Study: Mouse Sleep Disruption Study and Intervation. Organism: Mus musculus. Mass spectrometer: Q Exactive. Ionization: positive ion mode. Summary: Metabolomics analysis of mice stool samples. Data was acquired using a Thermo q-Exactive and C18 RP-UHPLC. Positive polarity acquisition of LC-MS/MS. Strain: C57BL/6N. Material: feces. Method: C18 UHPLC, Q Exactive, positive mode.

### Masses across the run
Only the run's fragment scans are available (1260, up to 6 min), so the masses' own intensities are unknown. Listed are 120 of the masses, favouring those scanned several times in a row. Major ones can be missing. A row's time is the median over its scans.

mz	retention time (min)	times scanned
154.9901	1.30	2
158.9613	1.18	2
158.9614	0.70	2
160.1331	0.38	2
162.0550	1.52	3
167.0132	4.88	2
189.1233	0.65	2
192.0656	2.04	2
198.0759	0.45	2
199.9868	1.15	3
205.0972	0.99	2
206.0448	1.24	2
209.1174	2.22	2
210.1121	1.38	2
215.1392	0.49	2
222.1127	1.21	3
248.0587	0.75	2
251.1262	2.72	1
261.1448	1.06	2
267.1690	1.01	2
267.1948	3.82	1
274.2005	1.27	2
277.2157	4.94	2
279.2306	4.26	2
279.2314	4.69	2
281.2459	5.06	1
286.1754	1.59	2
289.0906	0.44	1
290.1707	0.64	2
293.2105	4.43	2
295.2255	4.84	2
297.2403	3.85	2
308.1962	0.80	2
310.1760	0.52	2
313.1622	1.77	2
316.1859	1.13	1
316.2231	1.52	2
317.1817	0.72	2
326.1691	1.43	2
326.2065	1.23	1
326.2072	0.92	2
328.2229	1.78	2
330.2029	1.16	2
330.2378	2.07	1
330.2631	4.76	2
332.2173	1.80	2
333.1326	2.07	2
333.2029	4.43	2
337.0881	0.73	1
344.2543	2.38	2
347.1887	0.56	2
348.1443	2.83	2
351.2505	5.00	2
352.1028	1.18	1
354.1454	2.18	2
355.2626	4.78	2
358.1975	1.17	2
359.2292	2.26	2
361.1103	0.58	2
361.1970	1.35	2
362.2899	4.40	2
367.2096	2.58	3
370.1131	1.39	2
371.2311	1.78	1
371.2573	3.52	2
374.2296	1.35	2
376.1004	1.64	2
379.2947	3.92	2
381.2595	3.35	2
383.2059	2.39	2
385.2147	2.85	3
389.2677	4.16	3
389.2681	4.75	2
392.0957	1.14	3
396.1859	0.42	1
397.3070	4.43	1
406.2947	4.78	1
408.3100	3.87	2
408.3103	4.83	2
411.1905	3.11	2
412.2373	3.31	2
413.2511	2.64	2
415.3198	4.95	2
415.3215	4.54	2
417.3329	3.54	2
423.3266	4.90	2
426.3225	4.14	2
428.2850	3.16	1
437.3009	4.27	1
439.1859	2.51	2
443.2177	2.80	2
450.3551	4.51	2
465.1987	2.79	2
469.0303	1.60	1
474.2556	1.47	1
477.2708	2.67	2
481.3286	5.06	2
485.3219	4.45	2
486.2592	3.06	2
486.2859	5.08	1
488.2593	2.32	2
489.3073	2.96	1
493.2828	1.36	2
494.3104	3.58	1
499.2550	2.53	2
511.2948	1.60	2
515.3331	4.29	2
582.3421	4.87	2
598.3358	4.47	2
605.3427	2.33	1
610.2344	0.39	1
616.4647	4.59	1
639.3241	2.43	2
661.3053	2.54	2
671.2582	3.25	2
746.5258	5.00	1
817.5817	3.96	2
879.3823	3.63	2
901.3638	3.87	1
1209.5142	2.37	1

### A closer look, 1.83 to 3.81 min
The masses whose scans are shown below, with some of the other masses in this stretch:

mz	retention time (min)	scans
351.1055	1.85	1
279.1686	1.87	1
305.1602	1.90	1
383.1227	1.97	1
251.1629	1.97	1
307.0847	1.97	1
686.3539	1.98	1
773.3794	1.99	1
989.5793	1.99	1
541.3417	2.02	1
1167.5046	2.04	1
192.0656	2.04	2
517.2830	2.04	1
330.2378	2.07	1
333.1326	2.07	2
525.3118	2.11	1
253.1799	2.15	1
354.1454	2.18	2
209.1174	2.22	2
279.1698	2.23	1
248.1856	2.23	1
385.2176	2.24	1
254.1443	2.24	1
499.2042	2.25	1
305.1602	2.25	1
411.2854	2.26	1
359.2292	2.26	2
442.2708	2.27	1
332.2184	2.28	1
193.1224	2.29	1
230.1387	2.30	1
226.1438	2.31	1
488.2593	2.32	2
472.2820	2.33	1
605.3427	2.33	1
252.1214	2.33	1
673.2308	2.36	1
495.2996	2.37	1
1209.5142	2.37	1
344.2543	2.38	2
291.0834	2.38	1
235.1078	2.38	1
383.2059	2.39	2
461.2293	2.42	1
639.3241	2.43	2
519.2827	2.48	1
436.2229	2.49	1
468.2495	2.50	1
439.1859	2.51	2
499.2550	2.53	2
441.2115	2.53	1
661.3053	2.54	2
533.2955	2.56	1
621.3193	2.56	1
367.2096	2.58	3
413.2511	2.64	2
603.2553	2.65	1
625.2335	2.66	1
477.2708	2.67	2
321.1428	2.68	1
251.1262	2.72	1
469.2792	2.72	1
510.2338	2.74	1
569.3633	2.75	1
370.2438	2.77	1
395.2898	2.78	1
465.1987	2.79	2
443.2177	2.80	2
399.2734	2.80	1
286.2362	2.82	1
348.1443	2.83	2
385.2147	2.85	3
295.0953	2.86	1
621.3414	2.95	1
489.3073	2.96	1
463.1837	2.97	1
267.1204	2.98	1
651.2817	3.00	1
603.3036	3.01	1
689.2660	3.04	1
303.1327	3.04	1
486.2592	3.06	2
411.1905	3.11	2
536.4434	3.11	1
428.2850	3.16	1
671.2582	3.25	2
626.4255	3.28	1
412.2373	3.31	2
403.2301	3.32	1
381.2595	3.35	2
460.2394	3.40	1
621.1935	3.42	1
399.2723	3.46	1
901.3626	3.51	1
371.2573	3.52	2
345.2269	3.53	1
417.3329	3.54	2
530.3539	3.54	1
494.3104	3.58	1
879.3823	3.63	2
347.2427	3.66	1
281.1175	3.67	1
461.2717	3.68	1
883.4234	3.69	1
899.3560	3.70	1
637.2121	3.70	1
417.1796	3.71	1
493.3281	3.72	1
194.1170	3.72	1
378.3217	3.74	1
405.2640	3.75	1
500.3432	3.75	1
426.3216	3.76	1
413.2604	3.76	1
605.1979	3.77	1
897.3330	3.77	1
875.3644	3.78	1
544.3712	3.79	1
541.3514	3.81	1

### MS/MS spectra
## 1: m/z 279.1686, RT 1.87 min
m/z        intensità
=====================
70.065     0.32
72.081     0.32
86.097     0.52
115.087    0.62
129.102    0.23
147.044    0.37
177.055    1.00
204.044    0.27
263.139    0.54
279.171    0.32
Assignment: Ion formula probably C15H23N2O3+. A better scan would help confirm this.

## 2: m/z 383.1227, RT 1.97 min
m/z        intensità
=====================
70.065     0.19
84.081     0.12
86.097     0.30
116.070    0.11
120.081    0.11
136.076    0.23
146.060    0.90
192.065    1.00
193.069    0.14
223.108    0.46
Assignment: C20H19N2O6+; most likely C10H9NO3 as [2M+H]+. No structure assigned. Another ion of the same compound would help confirm this.

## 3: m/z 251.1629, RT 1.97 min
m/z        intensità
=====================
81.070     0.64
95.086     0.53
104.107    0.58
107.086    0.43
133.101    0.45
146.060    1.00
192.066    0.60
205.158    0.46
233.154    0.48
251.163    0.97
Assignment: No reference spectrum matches. No formula scored well. Losses from the precursor: CH2O2 to 205.158. By mass alone: 133.101 C10H13+, 107.086 C8H11+, 104.107 C5H14NO+, 95.086 C7H11+, 81.070 C6H9+. Often a marker: 104.107 (choline); isomers are possible.

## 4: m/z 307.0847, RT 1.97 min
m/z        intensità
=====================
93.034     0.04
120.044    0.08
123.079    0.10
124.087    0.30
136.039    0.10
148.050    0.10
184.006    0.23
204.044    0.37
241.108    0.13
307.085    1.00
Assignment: [M+H]+ of C13H14N4O3S, probably Cc1cc(C)nc(NS(=O)(=O)c2ccc(NC=O)cc2)n1. Class: Benzene and substituted derivatives.
Candidates for C13H14N4O3S [M+H]+, with the chance of each:
Cc1cc(C)nc(NS(=O)(=O)c2ccc(NC=O)cc2)n1 0.73
something else 0.27

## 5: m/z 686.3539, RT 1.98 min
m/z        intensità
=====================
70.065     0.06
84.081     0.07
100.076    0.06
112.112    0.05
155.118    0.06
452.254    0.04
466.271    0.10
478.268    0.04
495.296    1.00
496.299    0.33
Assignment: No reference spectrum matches. No formula scored well. By mass alone: 100.076 C5H10NO+, 84.081 C5H10N+, 70.065 C4H8N+.

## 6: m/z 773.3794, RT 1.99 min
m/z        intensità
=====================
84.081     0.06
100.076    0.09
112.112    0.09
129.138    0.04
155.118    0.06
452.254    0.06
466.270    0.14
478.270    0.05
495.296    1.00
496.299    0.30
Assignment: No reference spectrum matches. No formula scored well. By mass alone: 112.112 C7H14N+, 84.081 C5H10N+.

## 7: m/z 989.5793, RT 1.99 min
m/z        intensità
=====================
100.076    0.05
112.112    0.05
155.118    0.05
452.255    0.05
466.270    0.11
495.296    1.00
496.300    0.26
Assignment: Assigned product ions: 112.112 C7H14N+, 100.076 C5H10NO+. Ion formula probably C56H77N8O8+.

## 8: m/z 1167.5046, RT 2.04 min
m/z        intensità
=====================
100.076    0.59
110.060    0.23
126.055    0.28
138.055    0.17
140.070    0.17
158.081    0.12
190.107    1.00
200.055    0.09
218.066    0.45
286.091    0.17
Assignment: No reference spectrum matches. No formula scored well. By mass alone: 158.081 C7H12NO3+, 138.055 C7H8NO2+, 110.060 C6H8NO+.

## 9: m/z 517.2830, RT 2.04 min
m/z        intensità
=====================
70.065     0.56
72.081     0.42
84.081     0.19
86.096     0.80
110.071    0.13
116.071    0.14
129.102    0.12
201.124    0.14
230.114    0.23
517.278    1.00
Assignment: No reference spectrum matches. No formula scored well. By mass alone: 116.071 C5H10NO2+, 86.096 C5H12N+, 84.081 C5H10N+, 72.081 C4H10N+, 70.065 C4H8N+. Often a marker: 86.096 (leucine or isoleucine immonium), 84.081 (lysine or pipecolate immonium), 70.065 (proline immonium); isomers are possible.

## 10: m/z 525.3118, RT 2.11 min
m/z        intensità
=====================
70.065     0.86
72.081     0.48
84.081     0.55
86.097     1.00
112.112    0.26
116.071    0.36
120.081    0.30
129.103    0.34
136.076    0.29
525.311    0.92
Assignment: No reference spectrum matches. No formula scored well. By mass alone: 116.071 C5H10NO2+, 86.097 C5H12N+, 84.081 C5H10N+, 72.081 C4H10N+, 70.065 C4H8N+. Often a marker: 86.097 (leucine or isoleucine immonium), 84.081 (lysine or pipecolate immonium), 70.065 (proline immonium); isomers are possible.

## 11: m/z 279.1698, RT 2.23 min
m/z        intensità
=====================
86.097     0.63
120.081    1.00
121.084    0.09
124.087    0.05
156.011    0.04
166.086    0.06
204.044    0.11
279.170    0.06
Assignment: Peaks explained: 120.081 C8H10N+, 86.097 C5H12N+. C15H22N2O3, [M+H]+: H-Phe-Leu-OH or an isomer (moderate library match). CC(C)CC(NC(=O)C(N)Cc1ccccc1)C(=O)O Alternative with the same formula: Phenylalanylisoleucine (CCC(C)C(NC(=O)C(N)Cc1ccccc1)C(=O)O). (Organic acids and derivatives / Carboxylic acids and derivatives)

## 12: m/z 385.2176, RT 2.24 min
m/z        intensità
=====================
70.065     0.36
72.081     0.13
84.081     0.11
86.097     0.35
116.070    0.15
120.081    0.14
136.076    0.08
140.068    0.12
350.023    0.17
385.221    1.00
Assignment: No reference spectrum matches. No formula scored well. By mass alone: 120.081 C8H10N+, 116.070 C5H10NO2+, 86.097 C5H12N+, 72.081 C4H10N+, 70.065 C4H8N+. Often a marker: 120.081 (phenylalanine immonium), 86.097 (leucine or isoleucine immonium), 70.065 (proline immonium); isomers are possible.

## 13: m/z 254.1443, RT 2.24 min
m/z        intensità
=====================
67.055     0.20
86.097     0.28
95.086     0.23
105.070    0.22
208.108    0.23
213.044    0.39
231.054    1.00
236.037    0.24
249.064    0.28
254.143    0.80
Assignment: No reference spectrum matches. No formula scored well. By mass alone: 67.055 C5H7+.

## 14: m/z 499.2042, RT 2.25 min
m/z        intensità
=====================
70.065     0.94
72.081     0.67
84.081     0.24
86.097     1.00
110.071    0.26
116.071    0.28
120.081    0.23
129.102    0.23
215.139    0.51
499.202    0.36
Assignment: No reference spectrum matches. No formula scored well. By mass alone: 116.071 C5H10NO2+, 86.097 C5H12N+, 84.081 C5H10N+, 72.081 C4H10N+, 70.065 C4H8N+. Often a marker: 86.097 (leucine or isoleucine immonium), 84.081 (lysine or pipecolate immonium), 70.065 (proline immonium); isomers are possible.

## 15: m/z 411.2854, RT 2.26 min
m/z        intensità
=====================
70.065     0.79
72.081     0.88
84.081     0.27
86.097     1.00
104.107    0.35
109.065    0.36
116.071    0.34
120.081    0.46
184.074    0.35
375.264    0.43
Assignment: Fragment formulas: 375.264 C22H35N2O3+, 120.081 C8H10N+, 109.065 C7H9O+, 86.097 C5H12N+, 72.081 C4H10N+, 70.065 C4H8N+. Ion C22H39N2O5+; neutral C22H38N2O5, RDBE 5; structure open.

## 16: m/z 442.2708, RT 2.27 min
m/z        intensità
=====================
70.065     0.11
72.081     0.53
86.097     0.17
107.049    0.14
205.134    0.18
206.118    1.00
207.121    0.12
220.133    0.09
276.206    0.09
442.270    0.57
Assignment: Fragments: 206.118 C12H16NO2+, 205.134 C12H17N2O+, 86.097 C5H12N+, 72.081 C4H10N+. C25H36N3O4+; most likely C25H35N3O4 as [M+H]+. No structure assigned. Class: Phenols.
Candidates for C25H35N3O4 [M+H]+, with the chance of each:
NCCCCN(CCCNC(=O)CCc1ccc(O)cc1)C(=O)CCc1ccc(O)cc1 (in silico) 0.17
O=C(CCc1ccc(O)cc1)NCCCCNCCCNC(=O)CCc1ccc(O)cc1 (in silico) 0.03
something else 0.80

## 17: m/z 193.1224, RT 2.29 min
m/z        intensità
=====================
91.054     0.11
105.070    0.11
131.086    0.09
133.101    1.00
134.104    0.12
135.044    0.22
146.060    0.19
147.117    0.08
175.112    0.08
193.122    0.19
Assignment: Assigned product ions: 135.044 C8H7O2+, 133.101 C10H13+, 105.070 C8H9+, 91.054 C7H7+. Composition C12H17O2+; not identified further.

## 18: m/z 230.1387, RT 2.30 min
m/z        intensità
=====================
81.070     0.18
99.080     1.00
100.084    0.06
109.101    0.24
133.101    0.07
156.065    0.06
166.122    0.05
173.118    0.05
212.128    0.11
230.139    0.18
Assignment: Assigned ions: 109.101 C8H13+, 99.080 C6H11O+. Composition C11H20NO4+; not identified further. Class: Carboxylic acids and derivatives.

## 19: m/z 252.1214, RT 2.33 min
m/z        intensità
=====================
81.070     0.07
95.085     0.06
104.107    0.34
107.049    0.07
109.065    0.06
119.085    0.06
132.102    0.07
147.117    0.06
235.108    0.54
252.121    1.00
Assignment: C11H19NNaO4+; most likely C11H19NO4 as [M+Na]+. No structure assigned. Another ion of the same compound would help confirm this.

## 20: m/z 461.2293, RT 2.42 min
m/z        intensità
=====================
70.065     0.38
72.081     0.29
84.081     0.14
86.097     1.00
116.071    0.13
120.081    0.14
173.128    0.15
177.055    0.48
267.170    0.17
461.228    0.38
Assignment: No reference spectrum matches. Formula candidates: C24H33N2O7+ 0.23. By mass alone: 120.081 C8H10N+, 86.097 C5H12N+, 84.081 C5H10N+, 72.081 C4H10N+, 70.065 C4H8N+. Often a marker: 86.097 (leucine or isoleucine immonium), 70.065 (proline immonium); isomers are possible.

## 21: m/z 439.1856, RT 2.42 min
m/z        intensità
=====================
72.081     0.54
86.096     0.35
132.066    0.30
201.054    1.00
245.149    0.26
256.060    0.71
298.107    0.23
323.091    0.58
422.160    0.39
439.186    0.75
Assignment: Assigned product ions: 256.060 C14H10NO4+, 201.054 C12H9O3+. Ion formula probably C24H27N2O6+.

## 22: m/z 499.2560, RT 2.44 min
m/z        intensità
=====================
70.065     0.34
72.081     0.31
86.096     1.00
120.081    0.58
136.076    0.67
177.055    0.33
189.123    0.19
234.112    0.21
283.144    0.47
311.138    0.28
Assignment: Peaks explained: 283.144 C17H19N2O2+, 177.055 C10H9O3+, 136.076 C8H10NO+, 120.081 C8H10N+, 86.096 C5H12N+, 70.065 C4H8N+. C26H35N4O6+; most likely C26H34N4O6 as [M+H]+. No structure assigned. Class: Polypeptides.
Candidates for C26H34N4O6 [M+H]+, with the chance of each:
CCC(C)C(NC(=O)C(Cc1ccccc1)NC(=O)C(N)Cc1ccc(O)cc1)C(=O)NCC(=O)O (in silico) 0.15
something else 0.85

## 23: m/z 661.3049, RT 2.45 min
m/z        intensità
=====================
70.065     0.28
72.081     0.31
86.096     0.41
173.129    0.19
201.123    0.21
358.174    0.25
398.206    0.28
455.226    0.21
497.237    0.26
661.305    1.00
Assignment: Assigned product ions: 86.096 C5H12N+, 72.081 C4H10N+. C30H46N4NaO11+; most likely C30H46N4O11 as [M+Na]+. No structure assigned.
Candidates for C30H46N4O11 [M+Na]+, with the chance of each:
CC(C)CC(NC(=O)C(NCC(=O)C(O)C(O)C(O)CO)C(C)O)C(=O)NC(Cc1ccccc1)C(=O)N1CCCC1C(=O)O (in silico) 0.09
CC(C)CC(NC(=O)C1CCCN1C(=O)C(NCC(=O)C(O)C(O)C(O)CO)C(C)O)C(=O)NC(Cc1ccccc1)C(=O)O (in silico) 0.07
something else 0.84

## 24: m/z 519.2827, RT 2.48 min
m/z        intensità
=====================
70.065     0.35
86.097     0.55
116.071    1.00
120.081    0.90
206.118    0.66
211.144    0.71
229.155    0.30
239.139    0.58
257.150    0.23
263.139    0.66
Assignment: Fragment formulas: 263.139 C14H19N2O3+, 211.144 C11H19N2O2+, 120.081 C8H10N+, 116.071 C5H10NO2+. C26H39N4O7+; most likely C26H38N4O7 as [M+H]+. No structure assigned. Class: Carboxylic acids and derivatives.

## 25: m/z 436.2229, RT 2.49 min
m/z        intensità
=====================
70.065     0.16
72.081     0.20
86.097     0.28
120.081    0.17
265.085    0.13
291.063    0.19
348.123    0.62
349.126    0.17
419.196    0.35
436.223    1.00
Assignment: Fragment formulas: 419.196 C25H27N2O4+, 348.123 C21H18NO4+, 86.097 C5H12N+, 72.081 C4H10N+. C25H30N3O4+; most likely C25H29N3O4 as [M+H]+. No structure assigned.
Candidates for C25H29N3O4 [M+H]+, with the chance of each:
Cadabicine, O=C1C=Cc2ccc(O)c(c2)Oc2ccc(cc2)C=CC(=O)NCCCNCCCCN1 0.22
O=C1C=Cc2ccc(cc2)Oc2cc(ccc2O)C=CC(=O)NCCCNCCCCN1 (in silico) 0.06
something else 0.72

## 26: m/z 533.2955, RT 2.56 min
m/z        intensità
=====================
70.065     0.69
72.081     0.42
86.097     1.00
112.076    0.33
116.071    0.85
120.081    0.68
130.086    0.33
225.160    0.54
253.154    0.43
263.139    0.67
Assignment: C27H41N4O7+; most likely C27H40N4O7 as [M+H]+. No structure assigned.

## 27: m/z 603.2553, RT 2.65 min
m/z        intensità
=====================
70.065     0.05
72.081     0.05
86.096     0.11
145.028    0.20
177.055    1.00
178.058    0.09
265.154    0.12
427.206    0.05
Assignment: Fragment formulas: 265.154 C14H21N2O3+, 177.055 C10H9O3+, 145.028 C9H5O2+. C30H39N2O11+; most likely C30H38N2O11 as [M+H]+. No structure assigned.
Candidates for C30H38N2O11 [M+H]+, with the chance of each:
COc1cc(C=CC(=O)NCCCCNC(=O)C=Cc2ccc(OC3OC(CO)C(O)C(O)C3O)c(OC)c2)ccc1O (in silico) 0.16
something else 0.84

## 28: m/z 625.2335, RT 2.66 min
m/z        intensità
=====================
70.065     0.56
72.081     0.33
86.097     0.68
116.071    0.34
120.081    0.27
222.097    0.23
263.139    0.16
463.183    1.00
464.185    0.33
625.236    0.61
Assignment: C30H38N2NaO11+; most likely C30H38N2O11 as [M+Na]+. No structure assigned. Another ion of the same compound would help confirm this.

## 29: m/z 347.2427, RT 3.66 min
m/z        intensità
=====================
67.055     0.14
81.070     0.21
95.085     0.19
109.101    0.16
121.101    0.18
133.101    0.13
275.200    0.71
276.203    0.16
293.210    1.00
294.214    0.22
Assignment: Peaks explained: 293.210 C18H29O3+, 275.200 C18H27O2+, 95.085 C7H11+, 81.070 C6H9+. C18H35O6+; most likely C18H34O6 as [M+H]+. No structure assigned.

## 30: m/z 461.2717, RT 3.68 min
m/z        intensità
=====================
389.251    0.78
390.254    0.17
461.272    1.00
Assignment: C21H42NaO9+; most likely C21H42O9 as [M+Na]+. No structure assigned.
Candidates for C21H42O9 [M+Na]+, with the chance of each:
CC(O)COC(C)COC(C)COC(C)COC(C)COC(C)COCCC(=O)O 0.24
CC(O)COC(C)COC(C)COC(C)COC(C)COC(C)COC(C)C(=O)O (in silico) 0.11
something else 0.65

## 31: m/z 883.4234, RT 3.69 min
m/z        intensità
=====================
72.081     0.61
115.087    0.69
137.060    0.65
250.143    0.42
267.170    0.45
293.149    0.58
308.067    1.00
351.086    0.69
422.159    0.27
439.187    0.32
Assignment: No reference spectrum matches. No formula scored well. By mass alone: 115.087 C5H11N2O+, 72.081 C4H10N+.

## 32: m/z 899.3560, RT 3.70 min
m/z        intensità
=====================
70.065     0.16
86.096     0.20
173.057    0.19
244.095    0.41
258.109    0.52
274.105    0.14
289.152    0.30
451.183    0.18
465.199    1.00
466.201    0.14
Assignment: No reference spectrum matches. No formula scored well. By mass alone: 86.096 C5H12N+, 70.065 C4H8N+. Often a marker: 86.096 (leucine or isoleucine immonium), 70.065 (proline immonium); isomers are possible.

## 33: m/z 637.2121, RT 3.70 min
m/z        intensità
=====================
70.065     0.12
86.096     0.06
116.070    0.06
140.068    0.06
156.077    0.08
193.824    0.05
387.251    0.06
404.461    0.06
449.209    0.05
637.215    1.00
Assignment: Ion formula probably C34H34N2NaO9+. Another ion of the same compound would help confirm this.

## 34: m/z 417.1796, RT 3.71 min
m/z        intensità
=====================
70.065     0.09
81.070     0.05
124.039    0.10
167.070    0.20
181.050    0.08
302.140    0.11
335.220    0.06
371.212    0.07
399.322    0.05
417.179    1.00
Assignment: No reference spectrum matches. Formula candidates: C25H25N2O4+ 0.16; C17H29N4O6S+ 0.09. By mass alone: 124.039 C6H6NO2+, 81.070 C6H9+, 70.065 C4H8N+. Often a marker: 70.065 (proline immonium); isomers are possible.

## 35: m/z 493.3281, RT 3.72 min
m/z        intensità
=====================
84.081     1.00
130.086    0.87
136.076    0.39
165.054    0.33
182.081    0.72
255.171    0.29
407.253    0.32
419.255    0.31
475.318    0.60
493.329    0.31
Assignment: Assigned product ions: 182.081 C9H12NO3+, 130.086 C6H12NO2+, 84.081 C5H10N+. C27H45N2O6+; most likely C27H44N2O6 as [M+H]+. No structure assigned.

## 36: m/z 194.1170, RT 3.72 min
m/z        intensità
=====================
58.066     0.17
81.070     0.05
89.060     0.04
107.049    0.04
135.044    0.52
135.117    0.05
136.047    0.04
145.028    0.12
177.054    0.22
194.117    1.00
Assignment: Assigned ions: 135.117 C10H15+, 135.044 C8H7O2+, 81.070 C6H9+, 58.066 C3H8N+. Ion formula probably C11H16NO2+.
Candidates for C11H16NO2 [M]+, with the chance of each:
(4-carboxyphenyl)methyl-trimethylazanium, C[N+](C)(C)Cc1ccc(C(=O)O)cc1 0.16
something else 0.84

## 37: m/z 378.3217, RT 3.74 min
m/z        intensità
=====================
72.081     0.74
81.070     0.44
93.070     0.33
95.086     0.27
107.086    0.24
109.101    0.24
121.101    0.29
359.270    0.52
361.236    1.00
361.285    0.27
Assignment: Ion formula probably C20H44NO5+. A better scan would help confirm this.

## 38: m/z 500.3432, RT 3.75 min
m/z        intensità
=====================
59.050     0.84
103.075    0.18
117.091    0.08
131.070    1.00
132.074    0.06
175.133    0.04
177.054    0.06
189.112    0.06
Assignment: Peaks explained: 131.070 C6H11O3+, 117.091 C6H13O2+, 103.075 C5H11O2+, 59.050 C3H7O+. C23H50NO10+; most likely C23H46O10 as [M+NH4]+. No structure assigned.

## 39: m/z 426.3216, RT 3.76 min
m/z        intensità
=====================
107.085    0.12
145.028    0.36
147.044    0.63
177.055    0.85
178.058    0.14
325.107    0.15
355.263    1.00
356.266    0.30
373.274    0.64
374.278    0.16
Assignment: Fragments: 373.274 C24H37O3+, 355.263 C24H35O2+, 177.055 C10H9O3+, 147.044 C9H7O2+, 145.028 C9H5O2+, 107.085 C8H11+. [M+NH4]+ of C24H40O5; probably cholic acid, CC(CCC(=O)O)C1CCC2C3C(O)CC4CC(O)CCC4(C)C3CC(O)C12C or a near isomer. Class: Steroids and steroid derivatives.
Candidates for C24H40O5 [M+NH4]+, with the chance of each:
cholic acid, CC(CCC(=O)O)C1CCC2C3C(O)CC4CC(O)CCC4(C)C3CC(O)C12C 0.11
3a,4b,12a-Trihydroxy-5b-cholanoic acid, CC(CCC(=O)O)C1CCC2C3CCC4C(O)C(O)CCC4(C)C3CC(O)C12C 0.07
1,3,12-Trihydroxycholan-24-oic acid, CC(CCC(=O)O)C1CCC2C3CCC4CC(O)CC(O)C4(C)C3CC(O)C12C 0.05
3beta,5alpha,6beta-Trihydroxycholan-24-oic Acid, CC(CCC(=O)O)C1CCC2C3CC(O)C4(O)CC(O)CCC4(C)C3CCC12C 0.04
avicholic acid, CC(CCC(=O)O)C1C(O)CC2C3C(O)CC4CC(O)CCC4(C)C3CCC21C 0.04
something else 0.69

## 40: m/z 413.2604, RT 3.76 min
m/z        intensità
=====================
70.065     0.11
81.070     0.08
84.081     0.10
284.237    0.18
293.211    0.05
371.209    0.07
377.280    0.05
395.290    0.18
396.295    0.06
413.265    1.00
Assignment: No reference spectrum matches. No formula scored well. By mass alone: 84.081 C5H10N+, 81.070 C6H9+, 70.065 C4H8N+. Often a marker: 84.081 (lysine or pipecolate immonium), 70.065 (proline immonium); isomers are possible.

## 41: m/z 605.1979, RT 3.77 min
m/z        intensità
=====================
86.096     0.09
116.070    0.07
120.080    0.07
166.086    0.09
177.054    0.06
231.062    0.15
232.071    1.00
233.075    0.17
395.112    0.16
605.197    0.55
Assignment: Peaks explained: 231.062 C11H12NaO4+, 177.054 C10H9O3+. Ion formula probably C31H34NaO11+.

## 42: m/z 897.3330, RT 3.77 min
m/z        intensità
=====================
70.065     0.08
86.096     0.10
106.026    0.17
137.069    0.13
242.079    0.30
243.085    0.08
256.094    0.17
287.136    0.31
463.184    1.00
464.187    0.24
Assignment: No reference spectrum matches. No formula scored well. By mass alone: 86.096 C5H12N+, 70.065 C4H8N+.

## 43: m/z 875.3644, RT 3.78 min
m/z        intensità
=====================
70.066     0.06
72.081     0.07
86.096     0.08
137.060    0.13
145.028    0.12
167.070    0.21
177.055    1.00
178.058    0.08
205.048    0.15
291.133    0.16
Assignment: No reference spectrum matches. No formula scored well. By mass alone: 86.096 C5H12N+, 72.081 C4H10N+, 70.066 C4H8N+.

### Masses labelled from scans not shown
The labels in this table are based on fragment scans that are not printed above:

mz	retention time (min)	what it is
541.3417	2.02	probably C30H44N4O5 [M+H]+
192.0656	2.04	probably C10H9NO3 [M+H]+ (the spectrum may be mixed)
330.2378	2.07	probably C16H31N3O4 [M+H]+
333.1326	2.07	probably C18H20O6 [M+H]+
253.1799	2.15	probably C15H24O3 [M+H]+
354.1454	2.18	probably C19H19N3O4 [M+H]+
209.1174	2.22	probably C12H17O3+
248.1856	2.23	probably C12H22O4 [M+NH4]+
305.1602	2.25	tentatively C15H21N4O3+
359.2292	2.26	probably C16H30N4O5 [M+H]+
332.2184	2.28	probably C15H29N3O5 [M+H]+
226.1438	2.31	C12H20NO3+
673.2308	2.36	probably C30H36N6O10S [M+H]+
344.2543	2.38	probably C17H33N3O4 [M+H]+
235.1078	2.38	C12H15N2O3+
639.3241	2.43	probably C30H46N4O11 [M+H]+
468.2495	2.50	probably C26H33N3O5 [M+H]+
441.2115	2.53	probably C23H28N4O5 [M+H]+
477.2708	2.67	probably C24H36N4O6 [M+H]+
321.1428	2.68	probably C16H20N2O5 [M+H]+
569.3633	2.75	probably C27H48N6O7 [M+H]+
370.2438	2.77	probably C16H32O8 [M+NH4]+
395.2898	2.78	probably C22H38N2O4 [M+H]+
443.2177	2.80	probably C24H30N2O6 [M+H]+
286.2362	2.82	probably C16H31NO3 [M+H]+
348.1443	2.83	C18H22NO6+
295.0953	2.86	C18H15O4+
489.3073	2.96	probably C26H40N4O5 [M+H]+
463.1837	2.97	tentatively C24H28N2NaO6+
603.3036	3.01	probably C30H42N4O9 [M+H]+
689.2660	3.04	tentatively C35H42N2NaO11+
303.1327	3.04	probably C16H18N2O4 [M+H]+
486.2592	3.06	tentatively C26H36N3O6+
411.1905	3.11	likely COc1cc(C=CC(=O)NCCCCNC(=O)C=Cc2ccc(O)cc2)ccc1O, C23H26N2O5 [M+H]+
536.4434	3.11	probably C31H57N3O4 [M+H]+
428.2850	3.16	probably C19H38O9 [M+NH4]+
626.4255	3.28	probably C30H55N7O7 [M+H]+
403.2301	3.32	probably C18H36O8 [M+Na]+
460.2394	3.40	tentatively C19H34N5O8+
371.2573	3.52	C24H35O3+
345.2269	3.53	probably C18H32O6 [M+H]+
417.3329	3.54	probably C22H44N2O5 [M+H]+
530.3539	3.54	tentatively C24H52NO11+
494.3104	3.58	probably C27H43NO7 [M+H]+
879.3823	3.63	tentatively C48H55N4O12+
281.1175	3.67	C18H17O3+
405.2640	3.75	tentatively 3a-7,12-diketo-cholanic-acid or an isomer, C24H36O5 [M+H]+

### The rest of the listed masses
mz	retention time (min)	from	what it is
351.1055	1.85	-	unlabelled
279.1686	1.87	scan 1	tentatively C15H23N2O3+
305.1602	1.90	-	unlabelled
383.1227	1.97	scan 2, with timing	probably [2M+H]+ of the molecule that gives 192.0656 (C10H9NO3)
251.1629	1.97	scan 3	unlabelled
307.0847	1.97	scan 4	likely Cc1cc(C)nc(NS(=O)(=O)c2ccc(NC=O)cc2)n1, C13H14N4O3S [M+H]+
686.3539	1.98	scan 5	unlabelled
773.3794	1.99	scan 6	unlabelled
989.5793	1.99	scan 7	tentatively C56H77N8O8+
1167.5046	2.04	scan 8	unlabelled
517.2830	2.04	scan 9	unlabelled
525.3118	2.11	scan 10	unlabelled
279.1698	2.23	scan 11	tentatively H-Phe-Leu-OH or an isomer, C15H22N2O3 [M+H]+
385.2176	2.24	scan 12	unlabelled
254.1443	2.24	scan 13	unlabelled
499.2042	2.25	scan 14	unlabelled
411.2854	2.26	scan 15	C22H39N2O5+
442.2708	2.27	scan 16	probably C25H35N3O4 [M+H]+
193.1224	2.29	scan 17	C12H17O2+
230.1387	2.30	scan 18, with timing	probably [M+H]+ of the molecule that gives 252.1214 (C11H19NO4)
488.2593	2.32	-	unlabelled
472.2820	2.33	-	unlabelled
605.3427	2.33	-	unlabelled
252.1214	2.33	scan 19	probably C11H19NO4 [M+Na]+
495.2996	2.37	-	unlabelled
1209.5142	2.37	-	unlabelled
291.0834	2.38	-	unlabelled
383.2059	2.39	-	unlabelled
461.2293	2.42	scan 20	unlabelled
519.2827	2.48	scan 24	probably C26H38N4O7 [M+H]+
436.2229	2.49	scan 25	probably C25H29N3O4 [M+H]+
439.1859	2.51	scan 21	tentatively C24H27N2O6+
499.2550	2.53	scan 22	probably C26H34N4O6 [M+H]+
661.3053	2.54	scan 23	probably C30H46N4O11 [M+Na]+
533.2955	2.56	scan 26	probably C27H40N4O7 [M+H]+
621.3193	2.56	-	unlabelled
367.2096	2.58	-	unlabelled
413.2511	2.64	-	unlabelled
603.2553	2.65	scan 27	probably C30H38N2O11 [M+H]+
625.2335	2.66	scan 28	probably C30H38N2O11 [M+Na]+
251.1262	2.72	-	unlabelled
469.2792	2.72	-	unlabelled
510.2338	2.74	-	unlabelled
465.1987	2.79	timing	probably [M+Na]+ of the molecule that gives 443.2177 (C24H30N2O6)
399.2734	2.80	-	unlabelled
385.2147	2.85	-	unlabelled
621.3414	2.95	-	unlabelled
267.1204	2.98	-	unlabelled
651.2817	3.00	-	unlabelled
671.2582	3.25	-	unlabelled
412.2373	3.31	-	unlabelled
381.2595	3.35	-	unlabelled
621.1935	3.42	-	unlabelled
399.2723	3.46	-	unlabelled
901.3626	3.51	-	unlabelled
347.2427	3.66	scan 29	probably C18H34O6 [M+H]+
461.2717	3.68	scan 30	probably C21H42O9 [M+Na]+
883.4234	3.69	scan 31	unlabelled
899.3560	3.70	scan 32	unlabelled
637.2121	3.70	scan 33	tentatively C34H34N2NaO9+
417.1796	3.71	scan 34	unlabelled
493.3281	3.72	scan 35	probably C27H44N2O6 [M+H]+
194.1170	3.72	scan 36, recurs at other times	tentatively C11H16NO2+ (perhaps background, or a peak's tail)
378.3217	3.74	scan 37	tentatively C20H44NO5+
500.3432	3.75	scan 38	probably C23H46O10 [M+NH4]+
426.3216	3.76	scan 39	likely cholic acid or an isomer, C24H40O5 [M+NH4]+
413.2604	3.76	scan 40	unlabelled
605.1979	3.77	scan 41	tentatively C31H34NaO11+
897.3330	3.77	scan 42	unlabelled
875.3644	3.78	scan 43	unlabelled
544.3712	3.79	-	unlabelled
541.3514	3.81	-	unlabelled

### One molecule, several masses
- At 2.04 min, 2 masses probably come from one molecule, C10H9NO3: 192.0656 [M+H]+ and 383.1227 [2M+H]+.
- At 2.33 min, 2 masses probably come from one molecule, C11H19NO4: 252.1214 [M+Na]+ and 230.1387 [M+H]+.
- At 2.80 min, 2 masses probably come from one molecule, C24H30N2O6: 443.2177 [M+H]+ and 465.1987 [M+Na]+.